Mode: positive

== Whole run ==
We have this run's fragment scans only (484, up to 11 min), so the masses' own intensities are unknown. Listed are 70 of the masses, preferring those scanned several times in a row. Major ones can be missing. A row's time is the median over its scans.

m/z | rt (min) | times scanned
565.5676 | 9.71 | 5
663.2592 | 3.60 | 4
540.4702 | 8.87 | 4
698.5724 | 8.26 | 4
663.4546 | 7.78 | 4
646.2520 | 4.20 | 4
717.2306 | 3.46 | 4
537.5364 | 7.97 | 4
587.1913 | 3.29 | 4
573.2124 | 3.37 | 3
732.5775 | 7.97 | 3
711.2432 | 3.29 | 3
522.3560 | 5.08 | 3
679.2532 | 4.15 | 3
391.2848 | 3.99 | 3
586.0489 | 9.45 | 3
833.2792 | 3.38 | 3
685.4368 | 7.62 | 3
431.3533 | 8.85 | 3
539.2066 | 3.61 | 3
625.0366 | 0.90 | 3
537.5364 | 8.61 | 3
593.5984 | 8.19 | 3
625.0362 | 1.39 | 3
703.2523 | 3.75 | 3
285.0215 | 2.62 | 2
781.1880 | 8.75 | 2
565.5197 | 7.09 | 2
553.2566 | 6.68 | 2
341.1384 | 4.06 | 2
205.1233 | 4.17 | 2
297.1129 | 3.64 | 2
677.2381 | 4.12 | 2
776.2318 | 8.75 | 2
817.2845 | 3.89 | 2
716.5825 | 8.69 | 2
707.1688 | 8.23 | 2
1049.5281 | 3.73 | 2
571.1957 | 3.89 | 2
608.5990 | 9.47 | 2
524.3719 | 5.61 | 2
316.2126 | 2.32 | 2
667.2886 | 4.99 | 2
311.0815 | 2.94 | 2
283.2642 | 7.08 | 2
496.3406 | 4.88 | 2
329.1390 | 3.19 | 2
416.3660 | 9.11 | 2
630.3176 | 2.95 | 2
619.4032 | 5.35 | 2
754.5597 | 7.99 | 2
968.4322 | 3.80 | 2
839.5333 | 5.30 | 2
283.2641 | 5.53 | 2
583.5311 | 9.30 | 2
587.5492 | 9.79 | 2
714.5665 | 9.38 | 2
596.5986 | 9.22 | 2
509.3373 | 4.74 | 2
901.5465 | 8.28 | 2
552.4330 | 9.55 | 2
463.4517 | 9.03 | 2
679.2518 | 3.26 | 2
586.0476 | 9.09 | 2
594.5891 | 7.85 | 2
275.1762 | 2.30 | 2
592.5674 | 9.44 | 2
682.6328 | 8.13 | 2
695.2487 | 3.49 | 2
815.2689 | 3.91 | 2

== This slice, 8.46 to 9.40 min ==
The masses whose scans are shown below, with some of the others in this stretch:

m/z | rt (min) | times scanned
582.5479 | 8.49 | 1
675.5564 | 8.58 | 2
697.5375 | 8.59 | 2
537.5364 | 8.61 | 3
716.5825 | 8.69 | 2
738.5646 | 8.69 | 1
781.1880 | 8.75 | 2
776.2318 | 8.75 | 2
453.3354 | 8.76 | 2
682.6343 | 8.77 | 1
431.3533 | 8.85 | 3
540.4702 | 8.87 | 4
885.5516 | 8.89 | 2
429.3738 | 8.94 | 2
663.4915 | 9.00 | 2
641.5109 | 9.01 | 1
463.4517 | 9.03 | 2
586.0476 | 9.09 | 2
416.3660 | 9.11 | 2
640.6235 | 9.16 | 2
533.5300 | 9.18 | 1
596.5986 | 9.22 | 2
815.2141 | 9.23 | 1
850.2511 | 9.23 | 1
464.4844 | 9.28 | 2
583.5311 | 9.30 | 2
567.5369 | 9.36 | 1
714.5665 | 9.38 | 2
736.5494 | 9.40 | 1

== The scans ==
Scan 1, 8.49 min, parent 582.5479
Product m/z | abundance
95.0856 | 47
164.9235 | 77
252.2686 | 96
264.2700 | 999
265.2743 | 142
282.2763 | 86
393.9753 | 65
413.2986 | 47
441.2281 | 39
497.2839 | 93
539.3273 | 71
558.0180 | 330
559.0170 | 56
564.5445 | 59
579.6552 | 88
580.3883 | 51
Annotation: Tentatively the lipid Cer 36:1;O3 (C36H71NO4, [M+H]+). A better scan would help confirm this.
Fragment ions:
- m/z 95.0856 C7H11+
- m/z 264.2700 C18H34N+

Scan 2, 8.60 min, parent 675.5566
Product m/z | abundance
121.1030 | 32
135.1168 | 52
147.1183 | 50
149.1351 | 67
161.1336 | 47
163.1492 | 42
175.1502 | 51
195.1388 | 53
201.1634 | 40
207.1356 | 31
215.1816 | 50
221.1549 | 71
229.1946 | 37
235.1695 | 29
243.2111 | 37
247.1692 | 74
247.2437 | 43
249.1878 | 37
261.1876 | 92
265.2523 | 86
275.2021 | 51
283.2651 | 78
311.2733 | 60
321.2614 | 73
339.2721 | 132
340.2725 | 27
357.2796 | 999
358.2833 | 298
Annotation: The ion is C42H75O6+.
Fragment ions:
- m/z 135.1168 C10H15+
- m/z 147.1183 C11H15+
- m/z 161.1336 C12H17+
- m/z 163.1492 C12H19+
- m/z 195.1388 C12H19O2+
- m/z 221.1549 C14H21O2+
- m/z 247.2437 C18H31+
- m/z 275.2021 C18H27O2+
- m/z 283.2651 C18H35O2+
- m/z 357.2796 C24H37O2+

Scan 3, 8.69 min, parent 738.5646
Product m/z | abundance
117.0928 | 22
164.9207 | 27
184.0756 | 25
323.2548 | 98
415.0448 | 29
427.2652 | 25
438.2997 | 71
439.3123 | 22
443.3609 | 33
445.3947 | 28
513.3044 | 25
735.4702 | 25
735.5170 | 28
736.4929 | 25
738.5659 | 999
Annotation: Best ion formula, uncertain: C44H77NNaO6+. This ion alone may not settle the call.

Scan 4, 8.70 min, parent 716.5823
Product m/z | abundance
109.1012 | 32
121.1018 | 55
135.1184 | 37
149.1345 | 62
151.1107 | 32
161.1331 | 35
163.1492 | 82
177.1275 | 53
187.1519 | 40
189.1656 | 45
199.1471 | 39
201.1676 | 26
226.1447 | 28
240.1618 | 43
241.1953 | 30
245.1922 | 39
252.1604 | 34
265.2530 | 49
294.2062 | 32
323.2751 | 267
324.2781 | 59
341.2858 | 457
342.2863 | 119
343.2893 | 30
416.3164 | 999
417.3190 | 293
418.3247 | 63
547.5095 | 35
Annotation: Likely formula C44H77NO6 ([M+H]+, ion C44H78NO6+).
Fragment ions:
- m/z 121.1018 C9H13+
- m/z 163.1492 C12H19+
- m/z 177.1275 C12H17O+
- m/z 189.1656 C14H21+
- m/z 265.2530 C18H33O+
- m/z 323.2751 C24H35+
- m/z 341.2858 C24H37O+
- m/z 416.3164 C26H42NO3+
Structure candidates for C44H77NO6 [M+H]+, most likely first:
- CCCCCCC(O)CCCCCCCCCCC(=O)OC1CCC2(C)C(CCC3C2CCC2(C)C(C(C)CCC(=O)NCC(=O)O)CCC32)C1 (in silico) (0.17)
- not listed (0.83)

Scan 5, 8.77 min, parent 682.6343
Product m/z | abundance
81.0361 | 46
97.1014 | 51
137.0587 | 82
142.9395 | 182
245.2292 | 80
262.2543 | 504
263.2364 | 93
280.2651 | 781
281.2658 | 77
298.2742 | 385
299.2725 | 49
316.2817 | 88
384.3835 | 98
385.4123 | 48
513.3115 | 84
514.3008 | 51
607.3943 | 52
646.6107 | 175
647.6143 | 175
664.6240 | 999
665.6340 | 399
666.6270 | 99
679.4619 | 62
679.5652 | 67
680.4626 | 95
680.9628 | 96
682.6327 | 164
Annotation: Neutral losses: H2O to 664.6240. Formula candidates: C42H84NO5+ 0.88. The first would be C42H83NO5 as [M+H]+. Assuming C42H84NO5+: fragments: 298.2742 C18H36NO2+, 280.2651 C18H34NO+, 262.2543 C18H32N+, 97.1014 C7H13+.

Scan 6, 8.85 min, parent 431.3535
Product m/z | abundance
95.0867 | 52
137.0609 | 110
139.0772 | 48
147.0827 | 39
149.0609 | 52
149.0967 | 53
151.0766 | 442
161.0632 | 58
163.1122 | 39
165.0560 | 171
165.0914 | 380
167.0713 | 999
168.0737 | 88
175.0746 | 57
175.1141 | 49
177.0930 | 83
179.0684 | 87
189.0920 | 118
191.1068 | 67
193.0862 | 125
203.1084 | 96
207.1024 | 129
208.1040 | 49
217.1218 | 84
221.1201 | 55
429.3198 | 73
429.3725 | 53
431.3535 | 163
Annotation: Best ion formula, uncertain: C28H47O3+.
Fragment ions:
- m/z 95.0867 C7H11+
- m/z 137.0609 C8H9O2+
- m/z 149.0609 C9H9O2+
- m/z 149.0967 C10H13O+
- m/z 151.0766 C9H11O2+
- m/z 165.0560 C9H9O3+
- m/z 165.0914 C10H13O2+
- m/z 167.0713 C9H11O3+
- m/z 189.0920 C12H13O2+
- m/z 191.1068 C12H15O2+
- m/z 193.0862 C11H13O3+
- m/z 203.1084 C13H15O2+
- m/z 207.1024 C12H15O3+
- m/z 431.3535 precursor

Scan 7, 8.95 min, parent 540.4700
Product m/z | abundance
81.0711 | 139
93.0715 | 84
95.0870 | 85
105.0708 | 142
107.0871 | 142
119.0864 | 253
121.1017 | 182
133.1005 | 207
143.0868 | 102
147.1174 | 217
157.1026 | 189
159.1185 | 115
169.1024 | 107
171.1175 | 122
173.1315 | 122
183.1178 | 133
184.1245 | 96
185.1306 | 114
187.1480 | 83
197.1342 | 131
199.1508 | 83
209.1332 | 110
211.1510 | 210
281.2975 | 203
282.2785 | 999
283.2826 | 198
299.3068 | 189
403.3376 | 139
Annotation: Low-mass fragments fit 171.1175 C13H15+, 169.1024 C13H13+, 157.1026 C12H13+, 147.1174 C11H15+, 143.0868 C11H11+, 121.1017 C9H13+, 119.0864 C9H11+, 105.0708 C8H9+.

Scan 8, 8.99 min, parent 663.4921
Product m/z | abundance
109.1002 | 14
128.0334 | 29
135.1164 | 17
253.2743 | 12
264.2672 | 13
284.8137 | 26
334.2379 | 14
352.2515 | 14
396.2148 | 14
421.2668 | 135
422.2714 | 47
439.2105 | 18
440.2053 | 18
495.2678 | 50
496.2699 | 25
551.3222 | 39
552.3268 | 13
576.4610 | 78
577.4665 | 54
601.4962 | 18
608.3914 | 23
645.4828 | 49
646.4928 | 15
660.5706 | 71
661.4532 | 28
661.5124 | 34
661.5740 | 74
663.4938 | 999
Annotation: The ion is C36H68N2NaO7+. A better scan would help confirm this.

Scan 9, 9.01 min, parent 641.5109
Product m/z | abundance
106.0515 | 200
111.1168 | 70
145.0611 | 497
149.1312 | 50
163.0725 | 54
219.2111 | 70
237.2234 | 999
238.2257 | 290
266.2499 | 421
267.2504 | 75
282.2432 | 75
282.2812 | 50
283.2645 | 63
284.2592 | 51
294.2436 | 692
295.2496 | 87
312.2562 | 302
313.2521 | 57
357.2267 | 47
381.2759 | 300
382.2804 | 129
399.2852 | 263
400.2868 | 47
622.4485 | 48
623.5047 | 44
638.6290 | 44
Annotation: Likely formula C36H68N2O7 ([M+H]+, ion C36H69N2O7+).
Fragment ions:
- m/z 111.1168 C8H15+
- m/z 145.0611 C5H9N2O3+
- m/z 163.0725 C5H11N2O4+
- m/z 219.2111 C16H27+
- m/z 237.2234 C16H29O+
- m/z 266.2499 C17H32NO+
- m/z 282.2432 C17H32NO2+
- m/z 282.2812 C18H36NO+
- m/z 283.2645 C18H35O2+
- m/z 284.2592 C17H34NO2+
- m/z 294.2436 C18H32NO2+
- m/z 312.2562 C18H34NO3+
- m/z 381.2759 C21H37N2O4+
- m/z 623.5047 C36H67N2O6+ loss of H2O
Structure candidates for C36H68N2O7 [M+H]+, most likely first:
- CC(C)CCCCCCCCCCCC(=O)OC(CCCCCCCCCCC(C)C)CC(=O)NCC(=O)NC(CO)C(=O)O (0.09)
- Topostin D (D640), CCCCCCCCCCCCCC(CC(=O)NCC(=O)NC(CO)C(=O)O)OC(=O)CCCCCCCCCCCC(C)C (0.09)
- NAGlySer 15:0/16:0, CCCCCCCCCCCCCCC(=O)OC(CCCCCCCC)CCCCCCC(=O)NCC(=O)NC(CO)C(=O)O (0.05)
- not listed (0.77)

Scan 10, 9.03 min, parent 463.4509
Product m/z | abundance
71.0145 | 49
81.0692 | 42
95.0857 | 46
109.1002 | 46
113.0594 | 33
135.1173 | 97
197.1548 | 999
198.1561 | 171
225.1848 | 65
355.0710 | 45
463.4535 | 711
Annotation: Formula candidates: C31H59O2+ 0.51. Assuming C31H59O2+: peaks explained: 197.1548 C12H21O2+, 135.1173 C10H15+, 95.0857 C7H11+.

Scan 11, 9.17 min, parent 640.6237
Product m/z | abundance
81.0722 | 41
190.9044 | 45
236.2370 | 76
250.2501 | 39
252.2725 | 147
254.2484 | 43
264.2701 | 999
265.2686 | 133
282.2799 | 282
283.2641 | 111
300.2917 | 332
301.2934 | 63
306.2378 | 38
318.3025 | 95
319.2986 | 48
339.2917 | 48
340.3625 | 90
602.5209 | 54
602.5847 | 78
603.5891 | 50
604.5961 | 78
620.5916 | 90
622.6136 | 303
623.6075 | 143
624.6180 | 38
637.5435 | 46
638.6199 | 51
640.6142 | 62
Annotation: Neutral losses: H2O to 622.6136. Formula candidates: C40H82NO4+ 0.94. The first would be C40H81NO4 as [M+H]+. Assuming C40H82NO4+: assigned product ions: 622.6136 C40H80NO3+, 339.2917 C21H39O3+, 318.3025 C18H40NO3+, 300.2917 C18H38NO2+, 283.2641 C18H35O2+, 282.2799 C18H36NO+, 264.2701 C18H34N+, 254.2484 C16H32NO+.

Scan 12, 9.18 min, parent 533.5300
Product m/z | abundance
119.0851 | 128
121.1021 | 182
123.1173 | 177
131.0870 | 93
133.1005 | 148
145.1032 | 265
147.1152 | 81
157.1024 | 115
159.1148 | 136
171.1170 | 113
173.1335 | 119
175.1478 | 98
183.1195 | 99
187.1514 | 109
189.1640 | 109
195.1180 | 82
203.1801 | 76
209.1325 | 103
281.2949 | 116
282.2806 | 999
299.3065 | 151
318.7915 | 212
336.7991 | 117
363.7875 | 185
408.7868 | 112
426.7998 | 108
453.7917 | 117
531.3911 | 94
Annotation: Low-mass fragments fit 173.1335 C13H17+, 171.1170 C13H15+, 157.1024 C12H13+, 123.1173 C9H15+, 121.1021 C9H13+.

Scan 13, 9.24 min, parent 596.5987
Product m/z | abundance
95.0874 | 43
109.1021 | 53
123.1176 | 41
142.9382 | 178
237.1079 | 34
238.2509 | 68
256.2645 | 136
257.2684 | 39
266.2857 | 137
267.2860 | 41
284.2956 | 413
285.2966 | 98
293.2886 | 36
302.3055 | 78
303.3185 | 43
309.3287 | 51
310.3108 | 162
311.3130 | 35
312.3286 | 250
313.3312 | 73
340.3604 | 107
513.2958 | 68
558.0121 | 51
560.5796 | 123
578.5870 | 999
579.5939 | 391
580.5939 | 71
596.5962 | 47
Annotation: Tentatively the lipid Cer 38:0;O2 (C38H77NO3, [M+H]+).

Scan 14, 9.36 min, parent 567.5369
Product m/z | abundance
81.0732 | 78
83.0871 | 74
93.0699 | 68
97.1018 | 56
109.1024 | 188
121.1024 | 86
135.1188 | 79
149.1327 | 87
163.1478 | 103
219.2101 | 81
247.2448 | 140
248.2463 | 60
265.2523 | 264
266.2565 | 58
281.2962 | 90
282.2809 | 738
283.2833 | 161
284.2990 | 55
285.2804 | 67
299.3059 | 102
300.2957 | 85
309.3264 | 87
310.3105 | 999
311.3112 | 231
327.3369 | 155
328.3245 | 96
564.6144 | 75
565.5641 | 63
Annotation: Best ion formula, uncertain: C36H71O4+. A better scan would help confirm this. Much of the strong signal is not assigned to this ion.

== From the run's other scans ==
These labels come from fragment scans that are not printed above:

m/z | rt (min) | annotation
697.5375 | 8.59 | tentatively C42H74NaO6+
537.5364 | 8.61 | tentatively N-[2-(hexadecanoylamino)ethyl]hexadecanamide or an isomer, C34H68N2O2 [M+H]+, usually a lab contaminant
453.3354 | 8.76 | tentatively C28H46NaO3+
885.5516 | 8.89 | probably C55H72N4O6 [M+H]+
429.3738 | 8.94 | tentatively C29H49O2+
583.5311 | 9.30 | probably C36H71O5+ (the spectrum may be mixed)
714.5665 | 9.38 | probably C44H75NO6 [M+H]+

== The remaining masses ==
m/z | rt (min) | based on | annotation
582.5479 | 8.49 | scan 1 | tentatively Cer 36:1;O3, C36H71NO4 [M+H]+
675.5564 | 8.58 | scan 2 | C42H75O6+
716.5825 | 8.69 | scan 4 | probably C44H77NO6 [M+H]+
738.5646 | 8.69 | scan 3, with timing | probably [M+Na]+ of the molecule that gives 716.5825 (C44H77NO6)
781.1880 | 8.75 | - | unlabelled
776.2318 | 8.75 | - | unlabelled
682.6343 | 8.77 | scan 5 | unlabelled
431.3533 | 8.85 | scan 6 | tentatively C28H47O3+
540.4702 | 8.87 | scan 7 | unlabelled
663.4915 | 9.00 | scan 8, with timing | probably [M+Na]+ of the molecule that gives 641.5109 (C36H68N2O7)
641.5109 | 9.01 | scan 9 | probably C36H68N2O7 [M+H]+
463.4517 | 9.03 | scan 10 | unlabelled
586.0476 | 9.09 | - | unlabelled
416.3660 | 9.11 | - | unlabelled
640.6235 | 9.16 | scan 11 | unlabelled
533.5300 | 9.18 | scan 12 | unlabelled
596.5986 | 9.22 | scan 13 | tentatively Cer 38:0;O2, C38H77NO3 [M+H]+
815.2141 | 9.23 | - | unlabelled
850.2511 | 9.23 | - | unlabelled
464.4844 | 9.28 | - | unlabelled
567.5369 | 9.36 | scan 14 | tentatively C36H71O4+ (the spectrum may be mixed)
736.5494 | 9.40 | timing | probably [M+Na]+ of the molecule that gives 714.5665 (C44H75NO6)

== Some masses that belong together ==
- At 8.69 min, 2 masses probably come from one molecule, C44H77NO6: 716.5825 [M+H]+ and 738.5646 [M+Na]+.
- At 9.01 min, 2 masses probably come from one molecule, C36H68N2O7: 641.5109 [M+H]+ and 663.4915 [M+Na]+.
- At 9.38 min, 2 masses probably come from one molecule, C44H75NO6: 714.5665 [M+H]+ and 736.5494 [M+Na]+.